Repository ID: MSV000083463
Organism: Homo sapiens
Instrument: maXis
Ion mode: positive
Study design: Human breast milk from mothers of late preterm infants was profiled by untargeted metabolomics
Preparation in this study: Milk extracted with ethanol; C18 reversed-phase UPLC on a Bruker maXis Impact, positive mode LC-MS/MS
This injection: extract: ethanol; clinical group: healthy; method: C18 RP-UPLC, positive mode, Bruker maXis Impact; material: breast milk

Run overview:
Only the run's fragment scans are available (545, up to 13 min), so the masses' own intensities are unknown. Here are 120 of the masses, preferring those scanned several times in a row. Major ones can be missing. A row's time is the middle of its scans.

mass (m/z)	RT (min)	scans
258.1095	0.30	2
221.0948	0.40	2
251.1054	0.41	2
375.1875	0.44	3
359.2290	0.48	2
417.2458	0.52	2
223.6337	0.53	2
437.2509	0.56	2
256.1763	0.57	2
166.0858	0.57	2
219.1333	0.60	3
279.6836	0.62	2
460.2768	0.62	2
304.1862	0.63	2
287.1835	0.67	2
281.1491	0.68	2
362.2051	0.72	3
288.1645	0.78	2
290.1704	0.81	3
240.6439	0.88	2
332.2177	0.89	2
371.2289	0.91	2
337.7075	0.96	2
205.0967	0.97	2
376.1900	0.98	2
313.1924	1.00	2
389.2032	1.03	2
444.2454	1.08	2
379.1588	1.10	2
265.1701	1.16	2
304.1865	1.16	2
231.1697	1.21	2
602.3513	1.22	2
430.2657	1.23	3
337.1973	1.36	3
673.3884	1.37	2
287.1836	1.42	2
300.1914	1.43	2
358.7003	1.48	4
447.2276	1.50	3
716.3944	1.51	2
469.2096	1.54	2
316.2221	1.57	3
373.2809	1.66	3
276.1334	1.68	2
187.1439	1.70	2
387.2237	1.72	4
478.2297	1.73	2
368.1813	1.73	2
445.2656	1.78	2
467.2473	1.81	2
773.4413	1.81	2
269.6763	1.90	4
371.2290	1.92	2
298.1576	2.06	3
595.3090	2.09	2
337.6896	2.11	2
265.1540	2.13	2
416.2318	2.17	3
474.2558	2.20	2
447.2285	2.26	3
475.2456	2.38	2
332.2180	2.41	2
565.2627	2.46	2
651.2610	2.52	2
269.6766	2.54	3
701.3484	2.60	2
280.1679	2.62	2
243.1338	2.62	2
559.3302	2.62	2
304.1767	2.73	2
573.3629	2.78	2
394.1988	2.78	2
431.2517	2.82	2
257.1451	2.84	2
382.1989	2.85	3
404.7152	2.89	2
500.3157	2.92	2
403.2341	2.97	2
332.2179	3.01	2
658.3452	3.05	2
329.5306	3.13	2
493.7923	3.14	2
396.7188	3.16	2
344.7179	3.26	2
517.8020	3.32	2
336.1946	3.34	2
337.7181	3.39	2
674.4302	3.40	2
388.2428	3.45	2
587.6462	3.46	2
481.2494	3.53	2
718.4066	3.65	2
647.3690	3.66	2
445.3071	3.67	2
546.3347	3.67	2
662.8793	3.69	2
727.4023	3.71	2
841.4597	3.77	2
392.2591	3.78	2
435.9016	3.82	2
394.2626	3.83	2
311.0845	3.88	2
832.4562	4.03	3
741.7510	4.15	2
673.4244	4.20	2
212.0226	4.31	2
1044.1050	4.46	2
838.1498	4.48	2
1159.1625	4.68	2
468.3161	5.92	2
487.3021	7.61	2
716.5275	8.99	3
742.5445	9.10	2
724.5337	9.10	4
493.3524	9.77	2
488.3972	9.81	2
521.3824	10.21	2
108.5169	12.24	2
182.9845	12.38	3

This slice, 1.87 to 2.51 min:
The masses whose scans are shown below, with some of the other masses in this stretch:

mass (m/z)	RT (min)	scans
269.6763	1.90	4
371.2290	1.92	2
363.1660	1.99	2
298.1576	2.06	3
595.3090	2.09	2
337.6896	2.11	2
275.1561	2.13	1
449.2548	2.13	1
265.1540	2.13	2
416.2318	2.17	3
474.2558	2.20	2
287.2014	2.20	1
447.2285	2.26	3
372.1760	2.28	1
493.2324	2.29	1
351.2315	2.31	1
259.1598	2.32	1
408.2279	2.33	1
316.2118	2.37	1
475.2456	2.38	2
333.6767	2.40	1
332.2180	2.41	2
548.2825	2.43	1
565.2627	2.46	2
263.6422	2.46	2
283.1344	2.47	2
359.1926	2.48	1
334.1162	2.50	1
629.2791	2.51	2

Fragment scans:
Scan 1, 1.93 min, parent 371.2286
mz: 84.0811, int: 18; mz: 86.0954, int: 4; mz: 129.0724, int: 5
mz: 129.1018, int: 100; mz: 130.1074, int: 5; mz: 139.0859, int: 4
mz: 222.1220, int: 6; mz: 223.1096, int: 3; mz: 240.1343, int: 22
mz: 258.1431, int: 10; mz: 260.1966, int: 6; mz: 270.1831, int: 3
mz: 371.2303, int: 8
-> Composition C17H31N4O5+; not identified further. Confidence 1.00.
Fragment ions:
  84.0811 C5H10N+
  139.0859 C7H11N2O+
  222.1220 C11H16N3O2+ loss of C6H15NO3
  240.1343 C11H18N3O3+ loss of C6H13NO2
  258.1431 C11H20N3O4+ loss of C6H11NO
  260.1966 C12H26N3O3+ loss of C5H5NO2
  371.2303 C17H31N4O5+ precursor
Candidates, with the chance of each:
  Glu-Lys-Leu, CC(C)CC(NC(=O)C(CCCCN)NC(=O)C(N)CCC(=O)O)C(=O)O as [M+H-H2O]+: 0.06
  CC(C)CC(NC(=O)C(CCCCN)NC(=O)C1CCC(=O)N1)C(=O)O as [M+H]+ (in silico): 0.04
  Glu-Lys-Ile, CCC(C)C(NC(=O)C(CCCCN)NC(=O)C(N)CCC(=O)O)C(=O)O as [M+H-H2O]+: 0.04
  other: 0.86

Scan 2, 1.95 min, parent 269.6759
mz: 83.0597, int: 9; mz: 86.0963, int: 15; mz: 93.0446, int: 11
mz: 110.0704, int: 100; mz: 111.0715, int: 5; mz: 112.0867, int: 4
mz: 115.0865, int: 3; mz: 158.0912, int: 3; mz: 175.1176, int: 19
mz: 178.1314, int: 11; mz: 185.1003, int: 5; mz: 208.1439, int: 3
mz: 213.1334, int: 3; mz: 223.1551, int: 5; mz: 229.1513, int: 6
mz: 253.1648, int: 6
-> Unknown.

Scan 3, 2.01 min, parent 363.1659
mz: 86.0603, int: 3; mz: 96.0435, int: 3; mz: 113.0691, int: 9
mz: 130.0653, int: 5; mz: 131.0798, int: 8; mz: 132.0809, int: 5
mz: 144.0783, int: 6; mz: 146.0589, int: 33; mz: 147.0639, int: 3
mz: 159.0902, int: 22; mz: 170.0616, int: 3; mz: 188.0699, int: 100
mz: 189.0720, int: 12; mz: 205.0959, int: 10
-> [M+H]+ of C17H22N4O5; probably CC(O)C(NC(=O)CN)C(=O)NC(Cc1c[nH]c2ccccc12)C(=O)O or a near isomer. Confidence 0.76. Likely class: Carboxylic acids and derivatives.
Fragment ions:
  130.0653 C9H8N+
  132.0809 C9H10N+
  146.0589 C9H8NO+
  159.0902 C10H11N2+
  188.0699 C11H10NO2+ loss of C6H13N3O3
  205.0959 C11H13N2O2+ loss of C6H10N2O3

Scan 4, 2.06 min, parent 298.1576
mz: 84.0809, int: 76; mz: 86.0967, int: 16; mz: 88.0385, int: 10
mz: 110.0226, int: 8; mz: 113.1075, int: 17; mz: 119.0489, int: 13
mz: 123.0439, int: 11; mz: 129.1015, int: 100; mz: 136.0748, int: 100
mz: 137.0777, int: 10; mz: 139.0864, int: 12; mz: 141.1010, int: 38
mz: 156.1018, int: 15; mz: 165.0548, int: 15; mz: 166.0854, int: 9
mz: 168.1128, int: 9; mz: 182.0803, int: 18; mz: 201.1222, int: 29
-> Small ions: 156.1018 C8H14NO2+, 139.0864 C7H11N2O+, 123.0439 C7H7O2+, 113.1075 C6H13N2+, 110.0226 C5H4NO2+, 88.0385 C3H6NO2+, 86.0967 C5H12N+, 84.0809 C5H10N+. Often a marker: 86.0967 (leucine or isoleucine immonium), 84.0809 (lysine or pipecolate immonium); isomers are possible. Candidate ion formulas, none certain: C14H24N3O2S+, score 0.21.

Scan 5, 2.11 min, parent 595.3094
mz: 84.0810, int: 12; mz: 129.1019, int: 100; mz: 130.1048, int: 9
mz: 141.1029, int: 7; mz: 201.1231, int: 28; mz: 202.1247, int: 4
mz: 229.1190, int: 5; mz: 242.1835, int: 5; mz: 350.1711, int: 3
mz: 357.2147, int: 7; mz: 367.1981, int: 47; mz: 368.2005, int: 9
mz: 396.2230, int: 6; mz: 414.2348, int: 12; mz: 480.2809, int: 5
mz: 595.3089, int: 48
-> C27H43N6O9+; most likely C27H42N6O9 as [M+H]+. No structure assigned. Confidence 1.00. Likely class: Polypeptides.
Fragment ions:
  84.0810 C5H10N+
  201.1231 C9H17N2O3+
  229.1190 C11H13N6+
  480.2809 C23H38N5O6+ loss of C4H5NO3
  595.3089 C27H43N6O9+ precursor

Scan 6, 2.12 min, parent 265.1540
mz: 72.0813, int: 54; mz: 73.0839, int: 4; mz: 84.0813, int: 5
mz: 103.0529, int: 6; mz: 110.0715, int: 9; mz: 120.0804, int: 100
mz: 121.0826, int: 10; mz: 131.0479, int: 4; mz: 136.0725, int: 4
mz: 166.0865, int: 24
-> C14H21N2O3+; most likely C14H20N2O3 as [M+H]+. No structure assigned. Confidence 0.98. Likely class: Carboxylic acids and derivatives.
Fragment ions:
  72.0813 C4H10N+ loss of C10H11NO3
  84.0813 C5H10N+ loss of C9H11NO3
  103.0529 C8H7+ loss of C6H14N2O3
  120.0804 C8H10N+ loss of C6H11NO3
  166.0865 C9H12NO2+ loss of C5H9NO
Candidates for C14H20N2O3 [M+H]+, with the chance of each:
  Valylphenylalanine, CC(C)C(N)C(=O)NC(Cc1ccccc1)C(=O)O: 0.10
  other: 0.90

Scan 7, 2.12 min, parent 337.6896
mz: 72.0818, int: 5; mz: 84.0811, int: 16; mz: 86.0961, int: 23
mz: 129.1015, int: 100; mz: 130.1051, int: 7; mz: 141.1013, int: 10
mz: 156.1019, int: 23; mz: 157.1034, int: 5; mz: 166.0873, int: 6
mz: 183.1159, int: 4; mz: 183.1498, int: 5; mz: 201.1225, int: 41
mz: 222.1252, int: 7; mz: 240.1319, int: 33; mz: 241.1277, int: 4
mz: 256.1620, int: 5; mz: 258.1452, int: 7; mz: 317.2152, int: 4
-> Small ions: 86.0961 C5H12N+, 84.0811 C5H10N+. Often a marker: 86.0961 (leucine or isoleucine immonium), 84.0811 (lysine or pipecolate immonium); isomers are possible.

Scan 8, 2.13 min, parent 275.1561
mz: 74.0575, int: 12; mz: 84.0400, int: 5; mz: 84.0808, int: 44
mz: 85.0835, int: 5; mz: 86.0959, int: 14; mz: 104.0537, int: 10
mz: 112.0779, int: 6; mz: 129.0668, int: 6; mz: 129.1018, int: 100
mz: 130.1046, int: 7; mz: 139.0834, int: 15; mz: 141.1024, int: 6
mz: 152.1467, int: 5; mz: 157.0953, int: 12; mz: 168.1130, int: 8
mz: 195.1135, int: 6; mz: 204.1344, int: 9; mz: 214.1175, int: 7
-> Small ions: 86.0959 C5H12N+, 84.0808 C5H10N+. Often a marker: 84.0808 (lysine or pipecolate immonium); isomers are possible.

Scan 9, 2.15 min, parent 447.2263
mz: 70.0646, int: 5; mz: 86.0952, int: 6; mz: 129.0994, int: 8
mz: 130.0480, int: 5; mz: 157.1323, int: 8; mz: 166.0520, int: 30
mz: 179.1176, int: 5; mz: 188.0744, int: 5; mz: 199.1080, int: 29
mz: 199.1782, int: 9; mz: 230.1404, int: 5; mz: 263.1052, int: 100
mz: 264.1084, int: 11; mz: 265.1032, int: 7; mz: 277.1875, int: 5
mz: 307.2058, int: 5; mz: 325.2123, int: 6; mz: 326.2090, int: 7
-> Probably not a sample metabolite as such: magnesium adduct ion, MgC15H36N4O8Na+. Confidence 0.65.

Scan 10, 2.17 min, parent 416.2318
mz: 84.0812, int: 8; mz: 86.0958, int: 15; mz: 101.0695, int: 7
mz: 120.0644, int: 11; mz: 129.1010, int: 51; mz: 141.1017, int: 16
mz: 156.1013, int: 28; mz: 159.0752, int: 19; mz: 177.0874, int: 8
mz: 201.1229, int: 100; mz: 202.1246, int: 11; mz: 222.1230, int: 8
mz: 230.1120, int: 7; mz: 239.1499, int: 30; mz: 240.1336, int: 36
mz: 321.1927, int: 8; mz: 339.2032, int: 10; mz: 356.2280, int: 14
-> Small ions: 159.0752 C6H11N2O3+, 120.0644 C4H10NO3+, 86.0958 C5H12N+, 84.0812 C5H10N+. Often a marker: 86.0958 (leucine or isoleucine immonium); isomers are possible.

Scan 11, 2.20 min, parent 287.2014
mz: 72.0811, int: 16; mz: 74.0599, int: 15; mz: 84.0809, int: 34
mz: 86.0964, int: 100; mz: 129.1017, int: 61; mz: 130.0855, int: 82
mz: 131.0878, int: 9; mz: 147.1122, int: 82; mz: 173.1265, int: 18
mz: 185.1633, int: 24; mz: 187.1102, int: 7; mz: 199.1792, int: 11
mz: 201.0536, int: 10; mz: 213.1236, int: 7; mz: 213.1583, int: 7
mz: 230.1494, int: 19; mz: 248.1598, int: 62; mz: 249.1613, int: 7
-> Small ions: 86.0964 C5H12N+, 84.0809 C5H10N+, 74.0599 C3H8NO+, 72.0811 C4H10N+. Often a marker: 86.0964 (leucine or isoleucine immonium), 84.0809 (lysine or pipecolate immonium); isomers are possible.

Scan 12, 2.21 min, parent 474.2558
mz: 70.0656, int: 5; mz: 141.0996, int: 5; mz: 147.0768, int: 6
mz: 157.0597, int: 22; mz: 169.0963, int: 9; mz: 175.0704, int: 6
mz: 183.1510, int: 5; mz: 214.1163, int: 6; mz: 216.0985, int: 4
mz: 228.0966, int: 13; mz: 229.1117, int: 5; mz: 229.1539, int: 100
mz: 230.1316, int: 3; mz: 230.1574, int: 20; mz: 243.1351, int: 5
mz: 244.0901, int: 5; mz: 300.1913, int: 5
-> C20H36N5O8+; most likely C20H35N5O8 as [M+H]+. No structure assigned. Confidence 0.77.
Fragment ions:
  70.0656 C4H8N+
  147.0768 C5H11N2O3+
  157.0597 C6H9N2O3+
  169.0963 C8H13N2O2+
  175.0704 C6H11N2O4+
  228.0966 C9H14N3O4+
  229.1539 C11H21N2O3+
  300.1913 C14H26N3O4+ loss of C6H10N2O4
Candidates for C20H35N5O8 [M+H]+, with the chance of each:
  CC(C)CC(NC(=O)C1CCCN1C(=O)C(C)NC(=O)C(CO)NC(=O)C(N)CO)C(=O)O (in silico): 0.12
  other: 0.88

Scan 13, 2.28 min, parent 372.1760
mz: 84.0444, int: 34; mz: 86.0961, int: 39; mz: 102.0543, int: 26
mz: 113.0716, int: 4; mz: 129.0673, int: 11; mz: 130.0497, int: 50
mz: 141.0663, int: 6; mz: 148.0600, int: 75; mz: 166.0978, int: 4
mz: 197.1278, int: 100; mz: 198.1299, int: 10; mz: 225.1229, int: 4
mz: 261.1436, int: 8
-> C16H26N3O7+; most likely C16H25N3O7 as [M+H]+. No structure assigned. Confidence 0.93. Likely class: Polypeptides.
Fragment ions:
  84.0444 C4H6NO+
  86.0961 C5H12N+
  102.0543 C4H8NO2+
  130.0497 C5H8NO3+
  141.0663 C6H9N2O2+
  148.0600 C5H10NO4+
  197.1278 C10H17N2O2+ loss of C6H9NO5
  225.1229 C11H17N2O3+ loss of C5H9NO4
  261.1436 C11H21N2O5+ loss of C5H5NO2
Candidates, with the chance of each:
  CC(C)CC(NC(=O)C1CCC(=O)N1)C(=O)NC(CCC(=O)O)C(=O)O as [M+H]+ (in silico): 0.15
  Glu-Leu-Glu, CC(C)CC(NC(=O)C(N)CCC(=O)O)C(=O)NC(CCC(=O)O)C(=O)O as [M+H-H2O]+: 0.10
  other: 0.75

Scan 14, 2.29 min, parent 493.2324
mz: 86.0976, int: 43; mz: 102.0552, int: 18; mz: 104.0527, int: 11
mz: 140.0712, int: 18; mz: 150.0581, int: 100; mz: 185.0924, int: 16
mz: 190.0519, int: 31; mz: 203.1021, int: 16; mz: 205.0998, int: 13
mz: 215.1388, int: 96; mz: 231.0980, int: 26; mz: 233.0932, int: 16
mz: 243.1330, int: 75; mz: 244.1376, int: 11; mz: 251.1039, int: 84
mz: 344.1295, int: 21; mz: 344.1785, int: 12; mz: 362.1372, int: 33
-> C20H37N4O8S+; most likely C20H36N4O8S as [M+H]+. No structure assigned. Confidence 0.98.
Fragment ions:
  102.0552 C4H8NO2+
  104.0527 C4H10NS+
  150.0581 C5H12NO2S+
  185.0924 C8H13N2O3+
  203.1021 C8H15N2O4+
  215.1388 C10H19N2O3+
  231.0980 C9H15N2O5+
  233.0932 C9H17N2O3S+
  243.1330 C11H19N2O4+
  251.1039 C9H19N2O4S+
  344.1295 C19H22NO3S+
  362.1372 C14H24N3O6S+ loss of C6H13NO2
Candidates for C20H36N4O8S [M+H]+, with the chance of each:
  CCC(C)C(N)C(=O)NC(CCC(=O)O)C(=O)NC(C(=O)NC(CCSC)C(=O)O)C(C)O (in silico): 0.05
  CSCCC(NC(=O)C(NC(=O)C(CCC(=O)O)NC(=O)C(N)CC(C)C)C(C)O)C(=O)O (in silico): 0.05
  other: 0.90

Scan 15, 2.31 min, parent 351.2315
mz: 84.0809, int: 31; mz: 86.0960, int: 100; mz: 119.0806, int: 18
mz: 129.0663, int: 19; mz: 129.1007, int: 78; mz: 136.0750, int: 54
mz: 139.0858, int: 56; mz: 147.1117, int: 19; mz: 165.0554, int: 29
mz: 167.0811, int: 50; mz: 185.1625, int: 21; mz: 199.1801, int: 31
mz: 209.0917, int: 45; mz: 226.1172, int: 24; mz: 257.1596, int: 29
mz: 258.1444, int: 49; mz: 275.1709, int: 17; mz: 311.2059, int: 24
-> Small ions: 147.1117 C6H15N2O2+, 119.0806 C4H11N2O2+, 86.0960 C5H12N+, 84.0809 C5H10N+. Often a marker: 86.0960 (leucine or isoleucine immonium), 84.0809 (lysine or pipecolate immonium); isomers are possible.

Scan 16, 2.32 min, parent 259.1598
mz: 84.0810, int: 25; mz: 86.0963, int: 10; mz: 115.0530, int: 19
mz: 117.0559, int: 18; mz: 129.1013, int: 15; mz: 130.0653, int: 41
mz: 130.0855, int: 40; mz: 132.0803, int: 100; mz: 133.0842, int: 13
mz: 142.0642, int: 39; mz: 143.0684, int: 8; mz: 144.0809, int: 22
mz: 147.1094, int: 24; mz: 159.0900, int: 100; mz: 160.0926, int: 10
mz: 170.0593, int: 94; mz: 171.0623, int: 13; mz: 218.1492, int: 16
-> Small ions: 86.0963 C5H12N+, 84.0810 C5H10N+. Often a marker: 84.0810 (lysine or pipecolate immonium); isomers are possible.

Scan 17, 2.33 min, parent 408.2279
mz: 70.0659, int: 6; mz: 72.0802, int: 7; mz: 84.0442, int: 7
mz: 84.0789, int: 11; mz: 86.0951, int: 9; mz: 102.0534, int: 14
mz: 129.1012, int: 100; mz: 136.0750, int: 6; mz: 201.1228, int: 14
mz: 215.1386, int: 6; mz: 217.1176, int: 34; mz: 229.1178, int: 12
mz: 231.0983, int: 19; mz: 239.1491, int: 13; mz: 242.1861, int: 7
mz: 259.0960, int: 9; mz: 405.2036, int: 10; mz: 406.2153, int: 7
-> Small ions: 86.0951 C5H12N+, 84.0442 C4H6NO+, 72.0802 C4H10N+.

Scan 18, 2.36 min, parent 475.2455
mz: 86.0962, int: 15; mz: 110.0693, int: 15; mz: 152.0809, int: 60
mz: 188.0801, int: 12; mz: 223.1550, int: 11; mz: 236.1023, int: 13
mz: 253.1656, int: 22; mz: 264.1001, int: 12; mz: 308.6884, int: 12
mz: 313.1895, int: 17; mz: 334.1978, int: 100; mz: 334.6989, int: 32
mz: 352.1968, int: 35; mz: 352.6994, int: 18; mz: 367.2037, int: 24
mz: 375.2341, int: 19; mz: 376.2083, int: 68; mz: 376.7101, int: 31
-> Small ions: 152.0809 C7H10N3O+, 86.0962 C5H12N+.

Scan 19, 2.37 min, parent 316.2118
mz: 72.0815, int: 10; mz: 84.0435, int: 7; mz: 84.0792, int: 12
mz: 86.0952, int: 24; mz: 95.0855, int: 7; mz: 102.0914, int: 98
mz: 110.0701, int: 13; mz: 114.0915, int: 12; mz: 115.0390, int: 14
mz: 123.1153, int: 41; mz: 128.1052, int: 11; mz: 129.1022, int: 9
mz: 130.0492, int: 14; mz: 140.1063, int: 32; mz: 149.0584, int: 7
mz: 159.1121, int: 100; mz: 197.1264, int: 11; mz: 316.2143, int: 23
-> C16H30NO5+; most likely C16H29NO5 as [M+H]+. No structure assigned. A better scan would help confirm this. Confidence 0.85.
Fragment ions:
  72.0815 C4H10N+
  84.0435 C4H6NO+
  86.0952 C5H12N+
  95.0855 C7H11+
  102.0914 C5H12NO+
  114.0915 C6H12NO+
  115.0390 C5H7O3+
  130.0492 C5H8NO3+ loss of C11H22O2
  140.1063 C8H14NO+ loss of C8H16O4
  149.0584 C9H9O2+
  316.2143 C16H30NO5+ precursor
Candidates for C16H29NO5 [M+H]+, with the chance of each:
  COC(=O)CCC(=O)OCCN1C(C)(C)CC(O)CC1(C)C: 0.09
  CC1(C)CC(OC(=O)CCCC(=O)O)CC(C)(C)N1CCO (in silico): 0.03
  other: 0.88

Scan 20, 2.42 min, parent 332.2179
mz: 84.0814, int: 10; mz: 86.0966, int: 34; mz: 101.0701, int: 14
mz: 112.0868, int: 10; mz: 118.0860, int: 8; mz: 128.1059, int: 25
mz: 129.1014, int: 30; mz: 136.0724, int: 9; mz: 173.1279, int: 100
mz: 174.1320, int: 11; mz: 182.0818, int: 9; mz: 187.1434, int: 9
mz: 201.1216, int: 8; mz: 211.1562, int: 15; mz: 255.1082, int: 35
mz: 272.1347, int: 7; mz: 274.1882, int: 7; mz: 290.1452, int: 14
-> C15H30N3O5+; most likely C15H29N3O5 as [M+H]+. No structure assigned. A better scan would help confirm this. Confidence 0.92.
Fragment ions:
  84.0814 C5H10N+
  86.0966 C5H12N+
  101.0701 C4H9N2O+
  112.0868 C5H10N3+
  118.0860 C5H12NO2+
  128.1059 C7H14NO+
  173.1279 C8H17N2O2+ loss of C7H13NO3
  187.1434 C9H19N2O2+ loss of C6H11NO3
  201.1216 C9H17N2O3+ loss of C6H13NO2
Candidates for C15H29N3O5 [M+H]+, with the chance of each:
  Thr-Val-Ile, CCC(C)C(NC(=O)C(NC(=O)C(N)C(C)O)C(C)C)C(=O)O: 0.17
  Thr-Val-Leu, CC(C)CC(NC(=O)C(NC(=O)C(N)C(C)O)C(C)C)C(=O)O: 0.16
  other: 0.67

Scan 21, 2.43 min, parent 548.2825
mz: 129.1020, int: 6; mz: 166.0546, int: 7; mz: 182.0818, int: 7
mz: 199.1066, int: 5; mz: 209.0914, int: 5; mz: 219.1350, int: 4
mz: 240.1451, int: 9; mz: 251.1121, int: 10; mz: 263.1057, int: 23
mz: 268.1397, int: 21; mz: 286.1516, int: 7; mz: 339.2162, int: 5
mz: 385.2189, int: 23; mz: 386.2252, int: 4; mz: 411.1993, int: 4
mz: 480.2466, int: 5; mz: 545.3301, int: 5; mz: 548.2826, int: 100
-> Unknown.

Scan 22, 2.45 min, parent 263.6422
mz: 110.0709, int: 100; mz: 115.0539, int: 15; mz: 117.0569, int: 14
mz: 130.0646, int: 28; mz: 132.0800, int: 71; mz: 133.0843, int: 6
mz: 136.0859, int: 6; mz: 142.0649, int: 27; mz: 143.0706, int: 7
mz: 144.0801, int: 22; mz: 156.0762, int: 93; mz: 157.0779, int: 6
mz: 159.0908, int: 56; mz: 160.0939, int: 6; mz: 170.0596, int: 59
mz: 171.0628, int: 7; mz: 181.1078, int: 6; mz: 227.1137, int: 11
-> Unknown.

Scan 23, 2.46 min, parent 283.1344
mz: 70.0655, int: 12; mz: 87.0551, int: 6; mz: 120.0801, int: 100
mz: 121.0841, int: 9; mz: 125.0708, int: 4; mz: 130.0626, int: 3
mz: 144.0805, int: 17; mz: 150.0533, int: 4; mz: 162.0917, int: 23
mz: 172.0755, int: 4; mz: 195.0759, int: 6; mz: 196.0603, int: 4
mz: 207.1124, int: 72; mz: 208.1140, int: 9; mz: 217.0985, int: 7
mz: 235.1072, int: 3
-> Small ions: 70.0655 C4H8N+.

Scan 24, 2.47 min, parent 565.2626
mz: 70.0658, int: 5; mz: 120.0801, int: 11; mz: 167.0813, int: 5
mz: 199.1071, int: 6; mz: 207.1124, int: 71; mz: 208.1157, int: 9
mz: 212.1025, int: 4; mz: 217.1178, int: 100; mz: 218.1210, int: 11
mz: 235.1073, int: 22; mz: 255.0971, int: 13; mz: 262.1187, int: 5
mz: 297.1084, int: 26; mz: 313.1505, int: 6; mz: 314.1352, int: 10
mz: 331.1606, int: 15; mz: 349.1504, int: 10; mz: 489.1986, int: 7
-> C25H37N6O9+; most likely C25H36N6O9 as [M+H]+. No structure assigned. Confidence 0.99. Likely class: Polypeptides.
Fragment ions:
  70.0658 C4H8N+
  120.0801 C8H10N+
  167.0813 C8H11N2O2+
  199.1071 C9H15N2O3+
  207.1124 C11H15N2O2+
  212.1025 C9H14N3O3+
  235.1073 C12H15N2O3+
  262.1187 C13H16N3O3+
  313.1505 C13H21N4O5+
  331.1606 C13H23N4O6+
  349.1504 C16H21N4O5+
  489.1986 C23H29N4O8+ loss of C2H8N2O
Candidates for C25H36N6O9 [M+H]+, with the chance of each:
  CC(O)C(NC(=O)C1CCCN1C(=O)C(CC(N)=O)NC(=O)C(Cc1ccccc1)NC(=O)C(N)CO)C(=O)O (in silico): 0.20
  other: 0.80

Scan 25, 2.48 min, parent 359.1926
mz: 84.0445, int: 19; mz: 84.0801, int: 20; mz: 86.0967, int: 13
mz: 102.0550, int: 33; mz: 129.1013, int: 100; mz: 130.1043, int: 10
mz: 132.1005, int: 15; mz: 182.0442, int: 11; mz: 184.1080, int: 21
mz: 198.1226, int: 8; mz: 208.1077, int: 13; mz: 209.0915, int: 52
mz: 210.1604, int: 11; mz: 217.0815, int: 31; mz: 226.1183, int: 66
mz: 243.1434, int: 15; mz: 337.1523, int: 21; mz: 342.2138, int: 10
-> Small ions: 102.0550 C4H8NO2+, 86.0967 C5H12N+, 84.0801 C5H10N+, 84.0445 C4H6NO+. Often a marker: 84.0801 (lysine or pipecolate immonium), 84.0445 (glutamate or glutamine fragment); isomers are possible.

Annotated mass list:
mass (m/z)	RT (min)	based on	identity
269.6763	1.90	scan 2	no label
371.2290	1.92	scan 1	C17H31N4O5+
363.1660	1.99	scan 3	likely CC(O)C(NC(=O)CN)C(=O)NC(Cc1c[nH]c2ccccc12)C(=O)O or an isomer, C17H22N4O5 [M+H]+
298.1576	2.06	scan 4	no label
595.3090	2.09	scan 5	probably C27H42N6O9 [M+H]+
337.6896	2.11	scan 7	no label
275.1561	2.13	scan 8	no label
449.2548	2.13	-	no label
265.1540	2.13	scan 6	probably C14H20N2O3 [M+H]+
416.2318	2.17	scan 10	no label
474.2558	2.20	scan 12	probably C20H35N5O8 [M+H]+
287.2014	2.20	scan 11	no label
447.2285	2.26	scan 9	probably a magnesium adduct ion
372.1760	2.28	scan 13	probably C16H25N3O7 [M+H]+
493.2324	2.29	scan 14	probably C20H36N4O8S [M+H]+
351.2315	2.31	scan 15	no label
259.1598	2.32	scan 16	no label
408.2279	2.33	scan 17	no label
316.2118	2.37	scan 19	probably C16H29NO5 [M+H]+
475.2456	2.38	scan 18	no label
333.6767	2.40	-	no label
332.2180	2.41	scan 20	probably C15H29N3O5 [M+H]+
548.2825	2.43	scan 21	no label
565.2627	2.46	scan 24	probably C25H36N6O9 [M+H]+
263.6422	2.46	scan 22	no label
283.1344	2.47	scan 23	no label
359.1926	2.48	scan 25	no label
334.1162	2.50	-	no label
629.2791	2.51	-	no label